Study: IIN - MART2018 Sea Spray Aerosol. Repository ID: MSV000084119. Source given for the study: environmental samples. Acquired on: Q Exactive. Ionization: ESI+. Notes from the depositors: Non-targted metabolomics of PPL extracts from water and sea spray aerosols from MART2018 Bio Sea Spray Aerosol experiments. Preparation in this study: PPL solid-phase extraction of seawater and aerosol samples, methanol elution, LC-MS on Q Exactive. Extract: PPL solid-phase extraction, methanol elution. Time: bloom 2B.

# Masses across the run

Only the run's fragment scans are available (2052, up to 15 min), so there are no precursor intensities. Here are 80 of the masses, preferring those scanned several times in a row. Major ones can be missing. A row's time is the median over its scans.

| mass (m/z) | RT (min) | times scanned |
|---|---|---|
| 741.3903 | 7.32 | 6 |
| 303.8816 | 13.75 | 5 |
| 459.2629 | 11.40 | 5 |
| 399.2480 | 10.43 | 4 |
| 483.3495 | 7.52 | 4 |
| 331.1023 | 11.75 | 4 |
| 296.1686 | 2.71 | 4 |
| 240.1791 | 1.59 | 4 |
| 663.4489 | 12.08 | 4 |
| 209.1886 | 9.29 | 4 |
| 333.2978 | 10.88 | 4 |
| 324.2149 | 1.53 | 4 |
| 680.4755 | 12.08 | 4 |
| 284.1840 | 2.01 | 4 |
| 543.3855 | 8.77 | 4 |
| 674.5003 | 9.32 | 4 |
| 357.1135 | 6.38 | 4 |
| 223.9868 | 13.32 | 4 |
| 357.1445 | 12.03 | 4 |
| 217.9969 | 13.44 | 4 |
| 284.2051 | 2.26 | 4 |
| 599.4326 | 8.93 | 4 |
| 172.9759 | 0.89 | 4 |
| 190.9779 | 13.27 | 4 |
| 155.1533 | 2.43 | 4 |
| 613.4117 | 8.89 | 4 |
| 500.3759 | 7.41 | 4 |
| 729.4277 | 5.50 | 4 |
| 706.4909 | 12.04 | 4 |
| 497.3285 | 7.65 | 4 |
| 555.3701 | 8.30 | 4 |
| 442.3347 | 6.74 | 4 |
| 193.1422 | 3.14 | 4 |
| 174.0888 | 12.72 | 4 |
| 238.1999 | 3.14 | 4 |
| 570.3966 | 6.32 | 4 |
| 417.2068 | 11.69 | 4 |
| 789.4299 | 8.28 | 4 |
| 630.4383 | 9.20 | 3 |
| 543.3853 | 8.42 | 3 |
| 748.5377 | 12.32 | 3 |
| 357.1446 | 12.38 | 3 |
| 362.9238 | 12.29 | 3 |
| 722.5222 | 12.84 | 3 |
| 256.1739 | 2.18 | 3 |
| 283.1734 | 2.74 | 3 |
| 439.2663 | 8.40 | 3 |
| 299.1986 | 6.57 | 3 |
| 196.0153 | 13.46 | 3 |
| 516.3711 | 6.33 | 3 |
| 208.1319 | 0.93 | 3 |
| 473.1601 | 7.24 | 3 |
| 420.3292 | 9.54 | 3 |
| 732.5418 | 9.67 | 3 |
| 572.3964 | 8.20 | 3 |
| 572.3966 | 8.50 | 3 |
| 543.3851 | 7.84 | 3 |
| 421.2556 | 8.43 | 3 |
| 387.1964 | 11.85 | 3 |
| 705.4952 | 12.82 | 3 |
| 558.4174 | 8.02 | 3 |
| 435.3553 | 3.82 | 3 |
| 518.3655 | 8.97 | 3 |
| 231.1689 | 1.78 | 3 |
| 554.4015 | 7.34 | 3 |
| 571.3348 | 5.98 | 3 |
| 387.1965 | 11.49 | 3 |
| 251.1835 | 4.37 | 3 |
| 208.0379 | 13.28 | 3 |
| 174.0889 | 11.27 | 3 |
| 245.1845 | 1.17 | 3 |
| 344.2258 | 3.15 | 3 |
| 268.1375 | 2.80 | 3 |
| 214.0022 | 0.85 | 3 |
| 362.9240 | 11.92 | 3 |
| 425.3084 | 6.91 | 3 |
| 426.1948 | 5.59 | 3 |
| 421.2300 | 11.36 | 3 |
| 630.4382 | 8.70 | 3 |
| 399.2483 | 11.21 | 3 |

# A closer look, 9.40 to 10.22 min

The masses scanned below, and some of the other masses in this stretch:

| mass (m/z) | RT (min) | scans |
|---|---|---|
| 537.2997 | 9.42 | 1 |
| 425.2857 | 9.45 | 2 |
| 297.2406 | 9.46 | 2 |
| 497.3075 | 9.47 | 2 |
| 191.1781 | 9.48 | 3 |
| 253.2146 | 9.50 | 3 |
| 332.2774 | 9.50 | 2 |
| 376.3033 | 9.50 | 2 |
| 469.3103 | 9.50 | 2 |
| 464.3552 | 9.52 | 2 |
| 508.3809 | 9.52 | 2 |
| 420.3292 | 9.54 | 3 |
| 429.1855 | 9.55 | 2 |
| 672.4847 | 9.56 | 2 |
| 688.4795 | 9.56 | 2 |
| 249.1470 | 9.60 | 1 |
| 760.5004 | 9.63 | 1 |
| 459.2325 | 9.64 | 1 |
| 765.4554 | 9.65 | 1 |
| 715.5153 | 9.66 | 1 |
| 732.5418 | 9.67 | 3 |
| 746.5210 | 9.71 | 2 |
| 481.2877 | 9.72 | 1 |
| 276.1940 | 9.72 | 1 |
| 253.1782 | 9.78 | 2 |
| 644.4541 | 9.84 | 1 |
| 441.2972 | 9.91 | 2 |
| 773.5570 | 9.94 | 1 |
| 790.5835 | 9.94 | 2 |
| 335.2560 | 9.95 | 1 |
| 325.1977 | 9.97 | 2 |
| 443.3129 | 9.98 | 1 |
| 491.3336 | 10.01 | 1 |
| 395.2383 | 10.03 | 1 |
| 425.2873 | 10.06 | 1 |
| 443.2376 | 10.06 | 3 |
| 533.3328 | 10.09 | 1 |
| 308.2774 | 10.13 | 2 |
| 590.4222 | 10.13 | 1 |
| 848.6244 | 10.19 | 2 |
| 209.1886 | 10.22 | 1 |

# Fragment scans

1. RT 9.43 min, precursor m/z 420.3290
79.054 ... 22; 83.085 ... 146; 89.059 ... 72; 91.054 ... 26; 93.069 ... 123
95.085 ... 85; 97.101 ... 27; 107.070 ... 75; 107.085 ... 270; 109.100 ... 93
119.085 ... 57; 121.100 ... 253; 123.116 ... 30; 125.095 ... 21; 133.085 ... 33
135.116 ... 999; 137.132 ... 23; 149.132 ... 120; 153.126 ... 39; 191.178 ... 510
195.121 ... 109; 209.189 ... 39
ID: C22H46NO6+; most likely C22H42O6 as [M+NH4]+. No structure assigned.
Peak assignments: 83.085 = C6H11+; 93.069 = C7H9+; 95.085 = C7H11+; 107.070 = C4H11O3+; 107.085 = C8H11+; 109.100 = C8H13+; 119.085 = C9H11+; 121.100 = C9H13+; 135.116 = C10H15+; 149.132 = C11H17+; 191.178 = C14H23+; 195.121 = C8H19O5+

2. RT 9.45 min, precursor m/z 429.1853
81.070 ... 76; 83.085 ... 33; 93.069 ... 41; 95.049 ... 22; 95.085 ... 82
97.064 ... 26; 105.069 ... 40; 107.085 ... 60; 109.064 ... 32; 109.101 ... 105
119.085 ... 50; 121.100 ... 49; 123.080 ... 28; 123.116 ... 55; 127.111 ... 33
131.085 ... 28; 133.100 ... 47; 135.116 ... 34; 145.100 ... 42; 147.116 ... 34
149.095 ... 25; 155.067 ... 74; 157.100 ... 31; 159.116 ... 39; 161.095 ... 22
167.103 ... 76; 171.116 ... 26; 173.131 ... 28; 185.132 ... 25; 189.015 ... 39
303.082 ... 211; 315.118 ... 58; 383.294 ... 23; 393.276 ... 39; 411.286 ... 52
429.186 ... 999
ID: C22H30NaO7+; most likely C22H30O7 as [M+Na]+. No structure assigned.
Peak assignments: 81.070 = C6H9+; 83.085 = C6H11+; 93.069 = C7H9+; 95.049 = C6H7O+; 95.085 = C7H11+; 97.064 = C6H9O+; 105.069 = C8H9+; 107.085 = C8H11+; 109.064 = C7H9O+; 109.101 = C8H13+; 119.085 = C9H11+; 121.100 = C9H13+; 123.080 = C8H11O+; 123.116 = C9H15+; 127.111 = C8H15O+; 131.085 = C10H11+; 133.100 = C10H13+; 135.116 = C10H15+; 145.100 = C11H13+; 147.116 = C11H15+; 149.095 = C10H13O+; 155.067 = C6H12NaO3+; 157.100 = C12H13+; 159.116 = C12H15+; 161.095 = C11H13O+; 167.103 = C8H16NaO2+; 171.116 = C13H15+; 173.131 = C13H17+; 185.132 = C14H17+; 189.015 = C8H6NaO4+; 303.082 = C14H16NaO6+; 315.118 = C16H20NaO5+; 429.186 = C22H30NaO7+ precursor

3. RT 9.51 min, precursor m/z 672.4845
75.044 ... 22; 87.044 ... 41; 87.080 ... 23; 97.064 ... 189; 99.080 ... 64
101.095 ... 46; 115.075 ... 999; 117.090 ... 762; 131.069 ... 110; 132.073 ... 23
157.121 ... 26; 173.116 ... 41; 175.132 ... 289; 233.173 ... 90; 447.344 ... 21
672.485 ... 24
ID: C33H70NO12+; most likely C33H66O12 as [M+NH4]+. No structure assigned.
Peak assignments: 87.044 = C4H7O2+; 97.064 = C6H9O+; 99.080 = C6H11O+; 101.095 = C6H13O+; 115.075 = C6H11O2+; 117.090 = C6H13O2+; 131.069 = C6H11O3+; 173.116 = C9H17O3+; 175.132 = C9H19O3+; 233.173 = C12H25O4+; 672.485 = C33H70NO12+ precursor
Ranked candidates for C33H66O12 [M+NH4]+: CC(O)COC(C)COC(C)COC(C)COC(C)COC(C)COC(C)COC(C)COC(C)COC(C)COCC1CO1 (in silico) (13%); not listed (87%)

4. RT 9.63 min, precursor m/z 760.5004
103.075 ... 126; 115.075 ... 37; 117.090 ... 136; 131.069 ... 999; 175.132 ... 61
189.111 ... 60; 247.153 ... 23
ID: C36H74NO15+; most likely C36H70O15 as [M+NH4]+. No structure assigned.
Peak assignments: 103.075 = C5H11O2+; 117.090 = C6H13O2+; 131.069 = C6H11O3+; 175.132 = C9H19O3+; 189.111 = C9H17O4+

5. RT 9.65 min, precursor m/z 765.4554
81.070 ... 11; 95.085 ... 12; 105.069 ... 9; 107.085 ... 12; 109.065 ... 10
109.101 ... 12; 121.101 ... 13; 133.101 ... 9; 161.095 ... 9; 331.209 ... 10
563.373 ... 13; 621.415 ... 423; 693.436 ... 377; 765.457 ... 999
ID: Elutes with scan 4, and together they fit one molecule, C36H70O15, as [M+NH4]+ there and [M+Na]+ here. So this ion is probably C36H70NaO15+.

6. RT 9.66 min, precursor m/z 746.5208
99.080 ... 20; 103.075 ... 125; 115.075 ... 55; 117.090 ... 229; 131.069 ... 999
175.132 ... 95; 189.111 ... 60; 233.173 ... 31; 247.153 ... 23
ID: C36H76NO14+; most likely C36H72O14 as [M+NH4]+. No structure assigned.
Peak assignments: 103.075 = C5H11O2+; 115.075 = C6H11O2+; 117.090 = C6H13O2+; 131.069 = C6H11O3+; 175.132 = C9H19O3+; 189.111 = C9H17O4+
Ranked candidates for C36H72O14 [M+NH4]+: CC(O)COC(C)COC(C)COC(C)COC(C)COC(C)COC(C)COC(C)COC(C)COC(C)COC(C)COC(C)C(=O)O (in silico) (10%); CC(O)COC(C)COC(C)COC(C)COC(C)COC(C)COC(C)COC(C)COC(C)COC(C)COC(C)COCCC(=O)O (5%); not listed (85%)

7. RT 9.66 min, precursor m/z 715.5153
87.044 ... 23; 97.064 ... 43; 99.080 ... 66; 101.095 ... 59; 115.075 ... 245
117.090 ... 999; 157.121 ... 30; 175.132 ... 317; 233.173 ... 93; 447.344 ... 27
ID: [M+H]+ of C36H74O13; best candidate, uncertain: PPG (12), CC(O)COC(C)COC(C)COC(C)COC(C)COC(C)COC(C)COC(C)COC(C)COC(C)COC(C)COC(C)CO. Class: Organooxygen compounds.
Peak assignments: 97.064 = C6H9O+; 99.080 = C6H11O+; 101.095 = C6H13O+; 115.075 = C6H11O2+; 117.090 = C6H13O2+; 175.132 = C9H19O3+; 233.173 = C12H25O4+
Ranked candidates for C36H74O13 [M+H]+: PPG (12), CC(O)COC(C)COC(C)COC(C)COC(C)COC(C)COC(C)COC(C)COC(C)COC(C)COC(C)COC(C)CO (69%); not listed (31%)

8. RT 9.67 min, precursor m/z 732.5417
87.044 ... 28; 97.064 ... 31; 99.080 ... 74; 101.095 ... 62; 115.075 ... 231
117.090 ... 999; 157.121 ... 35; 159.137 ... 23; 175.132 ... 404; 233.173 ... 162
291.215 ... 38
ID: Appears at about the same time as scan 7, and the two masses fit one molecule, C36H74O13, as [M+H]+ there and [M+NH4]+ here. [M+NH4]+ of C36H74O13, probably PPG (12), CC(O)COC(C)COC(C)COC(C)COC(C)COC(C)COC(C)COC(C)COC(C)COC(C)COC(C)COC(C)CO. Class: Organooxygen compounds.
Peak assignments: 99.080 = C6H11O+; 101.095 = C6H13O+; 115.075 = C6H11O2+; 117.090 = C6H13O2+; 175.132 = C9H19O3+; 233.173 = C12H25O4+
Ranked candidates for C36H74O13 [M+NH4]+: PPG (12), CC(O)COC(C)COC(C)COC(C)COC(C)COC(C)COC(C)COC(C)COC(C)COC(C)COC(C)COC(C)CO (89%); not listed (11%)

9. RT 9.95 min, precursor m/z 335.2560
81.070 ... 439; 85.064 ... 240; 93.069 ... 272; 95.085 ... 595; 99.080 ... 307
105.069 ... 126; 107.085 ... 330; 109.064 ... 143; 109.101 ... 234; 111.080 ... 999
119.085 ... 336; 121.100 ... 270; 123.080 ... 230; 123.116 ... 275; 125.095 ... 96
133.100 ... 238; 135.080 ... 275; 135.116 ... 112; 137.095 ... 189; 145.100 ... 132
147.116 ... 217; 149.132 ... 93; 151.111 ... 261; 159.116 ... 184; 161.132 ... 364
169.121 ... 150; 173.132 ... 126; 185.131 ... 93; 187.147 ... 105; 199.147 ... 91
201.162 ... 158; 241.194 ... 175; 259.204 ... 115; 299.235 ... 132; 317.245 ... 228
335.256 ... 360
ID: Ion formula C21H35O3+; adduct and structure open. May be an in-source fragment.
Peak assignments: 81.070 = C6H9+; 85.064 = C5H9O+; 93.069 = C7H9+; 95.085 = C7H11+; 99.080 = C6H11O+; 105.069 = C8H9+; 107.085 = C8H11+; 109.064 = C7H9O+; 109.101 = C8H13+; 111.080 = C7H11O+; 119.085 = C9H11+; 121.100 = C9H13+; 123.080 = C8H11O+; 123.116 = C9H15+; 125.095 = C8H13O+; 133.100 = C10H13+; 135.080 = C9H11O+; 135.116 = C10H15+; 137.095 = C9H13O+; 145.100 = C11H13+; 147.116 = C11H15+; 149.132 = C11H17+; 151.111 = C10H15O+; 159.116 = C12H15+; 161.132 = C12H17+; 169.121 = C10H17O2+; 173.132 = C13H17+; 187.147 = C14H19+; 201.162 = C15H21+; 241.194 = C18H25+; 259.204 = C18H27O+ loss of C3H8O2; 299.235 = C21H31O+ loss of 2 H2O; 317.245 = C21H33O2+ loss of H2O; 335.256 = C21H35O3+ precursor

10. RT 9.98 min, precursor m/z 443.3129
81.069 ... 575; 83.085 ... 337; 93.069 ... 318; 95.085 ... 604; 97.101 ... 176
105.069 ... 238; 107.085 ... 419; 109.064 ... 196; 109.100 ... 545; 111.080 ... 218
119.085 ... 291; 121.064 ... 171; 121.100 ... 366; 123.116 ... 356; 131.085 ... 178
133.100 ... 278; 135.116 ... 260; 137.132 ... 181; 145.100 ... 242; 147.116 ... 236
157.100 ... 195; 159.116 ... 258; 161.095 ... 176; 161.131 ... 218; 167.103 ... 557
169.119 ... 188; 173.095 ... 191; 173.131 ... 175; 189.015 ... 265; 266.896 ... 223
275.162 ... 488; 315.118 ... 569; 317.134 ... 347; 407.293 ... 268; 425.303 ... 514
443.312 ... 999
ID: Ion formula C28H43O4+; adduct and structure open.
Peak assignments: 81.069 = C6H9+; 83.085 = C6H11+; 93.069 = C7H9+; 95.085 = C7H11+; 97.101 = C7H13+; 105.069 = C8H9+; 107.085 = C8H11+; 109.064 = C7H9O+; 109.100 = C8H13+; 111.080 = C7H11O+; 119.085 = C9H11+; 121.064 = C8H9O+; 121.100 = C9H13+; 123.116 = C9H15+; 131.085 = C10H11+; 133.100 = C10H13+; 135.116 = C10H15+; 137.132 = C10H17+; 145.100 = C11H13+; 147.116 = C11H15+; 157.100 = C12H13+; 159.116 = C12H15+; 161.095 = C11H13O+; 161.131 = C12H17+; 173.095 = C12H13O+; 173.131 = C13H17+; 275.162 = C17H23O3+; 407.293 = C28H39O2+ loss of 2 H2O; 425.303 = C28H41O3+ loss of H2O; 443.312 = C28H43O4+ precursor

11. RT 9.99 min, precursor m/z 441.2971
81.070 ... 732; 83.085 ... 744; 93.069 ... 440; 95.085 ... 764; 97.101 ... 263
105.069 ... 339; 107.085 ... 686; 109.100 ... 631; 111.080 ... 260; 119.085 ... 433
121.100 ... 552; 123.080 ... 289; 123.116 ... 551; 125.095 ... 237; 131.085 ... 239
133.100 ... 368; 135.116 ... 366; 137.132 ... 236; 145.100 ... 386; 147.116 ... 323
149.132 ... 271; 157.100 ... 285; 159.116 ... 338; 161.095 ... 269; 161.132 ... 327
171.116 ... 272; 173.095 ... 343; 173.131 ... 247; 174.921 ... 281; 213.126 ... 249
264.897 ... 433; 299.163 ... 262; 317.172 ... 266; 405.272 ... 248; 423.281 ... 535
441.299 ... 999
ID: Ion formula C28H41O4+; adduct and structure open.
Peak assignments: 81.070 = C6H9+; 83.085 = C6H11+; 93.069 = C7H9+; 95.085 = C7H11+; 97.101 = C7H13+; 105.069 = C8H9+; 107.085 = C8H11+; 109.100 = C8H13+; 111.080 = C7H11O+; 119.085 = C9H11+; 121.100 = C9H13+; 123.080 = C8H11O+; 123.116 = C9H15+; 125.095 = C8H13O+; 131.085 = C10H11+; 133.100 = C10H13+; 135.116 = C10H15+; 137.132 = C10H17+; 145.100 = C11H13+; 147.116 = C11H15+; 149.132 = C11H17+; 157.100 = C12H13+; 159.116 = C12H15+; 161.095 = C11H13O+; 161.132 = C12H17+; 171.116 = C13H15+; 173.095 = C12H13O+; 173.131 = C13H17+; 213.126 = C15H17O+; 317.172 = C19H25O4+; 441.299 = C28H41O4+ precursor

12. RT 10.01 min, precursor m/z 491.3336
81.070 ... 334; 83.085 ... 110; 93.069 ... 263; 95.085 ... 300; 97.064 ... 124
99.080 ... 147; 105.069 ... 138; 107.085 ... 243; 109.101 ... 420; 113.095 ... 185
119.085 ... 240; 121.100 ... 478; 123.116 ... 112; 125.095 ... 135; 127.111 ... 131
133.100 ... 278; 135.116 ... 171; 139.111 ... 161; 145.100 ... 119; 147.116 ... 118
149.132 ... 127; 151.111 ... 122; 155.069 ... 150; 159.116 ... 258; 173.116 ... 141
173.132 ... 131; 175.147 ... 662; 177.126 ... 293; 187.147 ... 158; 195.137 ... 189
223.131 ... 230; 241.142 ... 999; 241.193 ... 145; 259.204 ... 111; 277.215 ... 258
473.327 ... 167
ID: Ion formula C29H47O6+; adduct and structure open.
Peak assignments: 81.070 = C6H9+; 83.085 = C6H11+; 93.069 = C7H9+; 95.085 = C7H11+; 97.064 = C6H9O+; 99.080 = C6H11O+; 105.069 = C8H9+; 107.085 = C8H11+; 109.101 = C8H13+; 113.095 = C7H13O+; 119.085 = C9H11+; 121.100 = C9H13+; 123.116 = C9H15+; 125.095 = C8H13O+; 127.111 = C8H15O+; 133.100 = C10H13+; 135.116 = C10H15+; 139.111 = C9H15O+; 145.100 = C11H13+; 147.116 = C11H15+; 149.132 = C11H17+; 151.111 = C10H15O+; 155.069 = C8H11O3+; 159.116 = C12H15+; 173.116 = C9H17O3+; 173.132 = C13H17+; 175.147 = C13H19+; 177.126 = C12H17O+; 187.147 = C14H19+; 195.137 = C12H19O2+; 223.131 = C13H19O3+; 241.142 = C13H21O4+; 241.193 = C18H25+; 259.204 = C18H27O+; 277.215 = C18H29O2+

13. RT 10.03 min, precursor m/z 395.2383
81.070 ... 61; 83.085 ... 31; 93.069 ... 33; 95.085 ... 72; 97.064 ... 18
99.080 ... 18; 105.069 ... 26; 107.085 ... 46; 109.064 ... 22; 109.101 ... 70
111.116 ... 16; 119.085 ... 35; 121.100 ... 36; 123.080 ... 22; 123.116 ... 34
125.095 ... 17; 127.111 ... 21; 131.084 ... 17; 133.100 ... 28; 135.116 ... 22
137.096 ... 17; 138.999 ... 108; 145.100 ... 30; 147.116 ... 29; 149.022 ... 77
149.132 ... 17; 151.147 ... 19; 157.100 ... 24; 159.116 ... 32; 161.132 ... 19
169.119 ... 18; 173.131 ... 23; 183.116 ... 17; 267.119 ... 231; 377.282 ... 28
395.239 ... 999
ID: C20H36NaO6+; most likely C20H36O6 as [M+Na]+. No structure assigned.
Peak assignments: 81.070 = C6H9+; 83.085 = C6H11+; 93.069 = C7H9+; 95.085 = C7H11+; 97.064 = C6H9O+; 99.080 = C6H11O+; 105.069 = C8H9+; 107.085 = C8H11+; 109.064 = C7H9O+; 109.101 = C8H13+; 111.116 = C8H15+; 119.085 = C9H11+; 121.100 = C9H13+; 123.080 = C8H11O+; 123.116 = C9H15+; 125.095 = C8H13O+; 127.111 = C8H15O+; 131.084 = C10H11+; 133.100 = C10H13+; 135.116 = C10H15+; 137.096 = C9H13O+; 138.999 = C4H4NaO4+; 145.100 = C11H13+; 147.116 = C11H15+; 149.022 = C8H5O3+; 149.132 = C11H17+; 151.147 = C11H19+; 157.100 = C12H13+; 159.116 = C12H15+; 161.132 = C12H17+; 169.119 = C8H18NaO2+; 173.131 = C13H17+; 183.116 = C14H15+; 267.119 = C12H20NaO5+; 395.239 = C20H36NaO6+ precursor
Ranked candidates for C20H36O6 [M+Na]+: bis(8-hydroxyoctyl) (Z)-but-2-enedioate, O=C(C=CC(=O)OCCCCCCCCO)OCCCCCCCCO (11%); not listed (89%)

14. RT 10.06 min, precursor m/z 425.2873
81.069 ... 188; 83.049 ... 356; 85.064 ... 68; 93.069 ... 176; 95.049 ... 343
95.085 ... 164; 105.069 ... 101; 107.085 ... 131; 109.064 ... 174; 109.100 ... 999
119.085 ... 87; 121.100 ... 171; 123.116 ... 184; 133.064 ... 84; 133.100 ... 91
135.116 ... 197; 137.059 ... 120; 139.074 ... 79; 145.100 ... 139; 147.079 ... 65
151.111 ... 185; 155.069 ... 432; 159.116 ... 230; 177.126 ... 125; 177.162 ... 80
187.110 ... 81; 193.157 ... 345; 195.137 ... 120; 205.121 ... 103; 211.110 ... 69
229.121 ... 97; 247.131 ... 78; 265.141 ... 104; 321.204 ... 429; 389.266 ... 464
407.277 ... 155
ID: Ion formula C24H41O6+; adduct and structure open.
Peak assignments: 81.069 = C6H9+; 83.049 = C5H7O+; 85.064 = C5H9O+; 93.069 = C7H9+; 95.049 = C6H7O+; 95.085 = C7H11+; 105.069 = C8H9+; 107.085 = C8H11+; 109.064 = C7H9O+; 109.100 = C8H13+; 119.085 = C9H11+; 121.100 = C9H13+; 123.116 = C9H15+; 133.064 = C9H9O+; 133.100 = C10H13+; 135.116 = C10H15+; 137.059 = C8H9O2+; 139.074 = C8H11O2+; 145.100 = C11H13+; 147.079 = C10H11O+; 151.111 = C10H15O+; 155.069 = C8H11O3+; 159.116 = C12H15+; 177.126 = C12H17O+; 177.162 = C13H21+; 187.110 = C13H15O+; 193.157 = C13H21O+; 195.137 = C12H19O2+; 205.121 = C13H17O2+; 211.110 = C15H15O+; 229.121 = C15H17O2+; 265.141 = C15H21O4+; 321.204 = C19H29O4+; 389.266 = C24H37O4+ loss of 2 H2O; 407.277 = C24H39O5+ loss of H2O

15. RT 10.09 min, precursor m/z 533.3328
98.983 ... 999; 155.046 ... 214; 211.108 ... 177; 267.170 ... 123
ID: Ion formula C24H55O8P2+; adduct and structure open.
Peak assignments: 98.983 = H4O4P+; 155.046 = C4H12O4P+; 211.108 = C8H20O4P+; 267.170 = C12H28O4P+

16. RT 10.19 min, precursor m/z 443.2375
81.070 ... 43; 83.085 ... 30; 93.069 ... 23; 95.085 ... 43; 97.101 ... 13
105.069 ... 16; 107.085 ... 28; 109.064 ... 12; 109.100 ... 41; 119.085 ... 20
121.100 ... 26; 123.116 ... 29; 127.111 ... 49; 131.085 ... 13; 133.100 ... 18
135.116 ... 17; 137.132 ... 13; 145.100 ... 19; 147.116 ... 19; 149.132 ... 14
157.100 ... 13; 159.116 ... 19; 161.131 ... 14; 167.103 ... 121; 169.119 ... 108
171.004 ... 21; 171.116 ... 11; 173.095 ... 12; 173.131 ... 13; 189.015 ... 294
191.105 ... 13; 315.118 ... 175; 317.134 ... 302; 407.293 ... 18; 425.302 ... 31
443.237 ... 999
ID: C24H36NaO6+; most likely C24H36O6 as [M+Na]+. No structure assigned.
Peak assignments: 81.070 = C6H9+; 83.085 = C6H11+; 93.069 = C7H9+; 95.085 = C7H11+; 97.101 = C7H13+; 105.069 = C8H9+; 107.085 = C8H11+; 109.100 = C8H13+; 119.085 = C9H11+; 121.100 = C9H13+; 123.116 = C9H15+; 127.111 = C8H15O+; 131.085 = C10H11+; 133.100 = C10H13+; 135.116 = C10H15+; 137.132 = C10H17+; 145.100 = C11H13+; 147.116 = C11H15+; 149.132 = C11H17+; 157.100 = C12H13+; 159.116 = C12H15+; 161.131 = C12H17+; 167.103 = C8H16NaO2+; 169.119 = C8H18NaO2+; 173.131 = C13H17+; 189.015 = C8H6NaO4+; 191.105 = C12H15O2+; 315.118 = C16H20NaO5+; 317.134 = C16H22NaO5+; 443.237 = C24H36NaO6+ precursor

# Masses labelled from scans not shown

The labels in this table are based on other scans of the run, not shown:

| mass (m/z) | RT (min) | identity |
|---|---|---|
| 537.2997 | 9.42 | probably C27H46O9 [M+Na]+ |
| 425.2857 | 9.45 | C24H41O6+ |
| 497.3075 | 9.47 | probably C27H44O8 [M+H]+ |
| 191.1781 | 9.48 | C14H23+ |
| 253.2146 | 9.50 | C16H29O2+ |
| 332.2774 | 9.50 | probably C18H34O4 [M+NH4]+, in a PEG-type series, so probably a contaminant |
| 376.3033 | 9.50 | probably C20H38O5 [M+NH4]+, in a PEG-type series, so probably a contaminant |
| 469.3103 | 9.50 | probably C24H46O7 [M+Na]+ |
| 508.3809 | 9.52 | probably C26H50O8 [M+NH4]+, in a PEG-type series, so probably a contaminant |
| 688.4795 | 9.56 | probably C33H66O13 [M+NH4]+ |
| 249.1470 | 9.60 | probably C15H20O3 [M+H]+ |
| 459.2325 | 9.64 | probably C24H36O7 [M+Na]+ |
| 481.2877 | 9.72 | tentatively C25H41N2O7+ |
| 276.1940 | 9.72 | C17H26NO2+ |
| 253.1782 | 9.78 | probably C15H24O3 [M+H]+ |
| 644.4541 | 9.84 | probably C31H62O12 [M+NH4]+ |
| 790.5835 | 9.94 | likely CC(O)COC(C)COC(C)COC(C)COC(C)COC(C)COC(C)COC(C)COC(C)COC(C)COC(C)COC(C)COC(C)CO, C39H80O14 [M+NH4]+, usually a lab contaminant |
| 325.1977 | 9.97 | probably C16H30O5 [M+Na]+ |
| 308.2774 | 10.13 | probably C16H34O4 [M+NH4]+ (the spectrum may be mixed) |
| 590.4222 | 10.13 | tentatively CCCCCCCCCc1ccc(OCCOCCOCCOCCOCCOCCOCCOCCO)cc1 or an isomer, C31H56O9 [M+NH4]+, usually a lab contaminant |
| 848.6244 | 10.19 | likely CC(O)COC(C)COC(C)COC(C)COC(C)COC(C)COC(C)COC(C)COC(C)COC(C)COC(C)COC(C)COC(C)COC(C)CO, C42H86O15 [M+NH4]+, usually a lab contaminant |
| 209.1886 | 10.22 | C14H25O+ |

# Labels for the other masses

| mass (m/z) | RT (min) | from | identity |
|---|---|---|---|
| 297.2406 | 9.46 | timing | probably [M+H-H2O]+ of the molecule that gives 332.2774 (C18H34O4), in a PEG-type series, so probably a contaminant |
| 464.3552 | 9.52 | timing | probably [M+NH4]+ of the molecule that gives 469.3103 (C24H46O7) |
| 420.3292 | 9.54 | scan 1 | probably C22H42O6 [M+NH4]+, in a PEG-type series, so probably a contaminant |
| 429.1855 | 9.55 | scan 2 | probably C22H30O7 [M+Na]+ |
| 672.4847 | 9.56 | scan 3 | probably C33H66O12 [M+NH4]+ |
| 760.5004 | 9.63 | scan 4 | probably C36H70O15 [M+NH4]+ |
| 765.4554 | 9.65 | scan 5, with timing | probably [M+Na]+ of the molecule that gives 760.5004 (C36H70O15) |
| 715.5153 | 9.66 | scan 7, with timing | probably [M+H]+ of the molecule that gives 732.5418 (likely PPG (12)), usually a lab contaminant |
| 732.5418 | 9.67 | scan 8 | likely PPG (12), C36H74O13 [M+NH4]+, usually a lab contaminant |
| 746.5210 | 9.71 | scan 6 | probably C36H72O14 [M+NH4]+ |
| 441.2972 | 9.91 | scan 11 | C28H41O4+ |
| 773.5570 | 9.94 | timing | probably [M+H]+ of the molecule that gives 790.5835 (C39H80O14), usually a lab contaminant |
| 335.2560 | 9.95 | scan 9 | C21H35O3+ |
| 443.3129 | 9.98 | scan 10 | C28H43O4+ |
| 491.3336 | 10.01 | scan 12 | C29H47O6+ |
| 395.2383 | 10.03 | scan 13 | probably C20H36O6 [M+Na]+ |
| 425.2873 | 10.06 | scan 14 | C24H41O6+ |
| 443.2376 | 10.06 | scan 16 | probably C24H36O6 [M+Na]+ |
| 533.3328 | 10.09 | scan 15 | C24H55O8P2+ |

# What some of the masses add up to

- At 9.50 min, 2 masses probably come from one molecule, C18H34O4, in a PEG-type series, so probably a contaminant: 332.2774 [M+NH4]+ and 297.2406 [M+H-H2O]+.
- At 9.50 min, 2 masses probably come from one molecule, C24H46O7: 469.3103 [M+Na]+ and 464.3552 [M+NH4]+.
- At 9.63 min, 2 masses probably come from one molecule, C36H70O15: 760.5004 [M+NH4]+ and 765.4554 [M+Na]+.
- At 9.67 min, 2 masses probably come from one molecule, likely PPG (12) (C36H74O13), usually a lab contaminant: 732.5418 [M+NH4]+ and 715.5153 [M+H]+.
- At 9.94 min, 2 masses probably come from one molecule, likely CC(O)COC(C)COC(C)COC(C)COC(C)COC(C)COC(C)COC(C)COC(C)COC(C)COC(C)COC(C)COC(C)CO (C39H80O14), usually a lab contaminant: 790.5835 [M+NH4]+ and 773.5570 [M+H]+.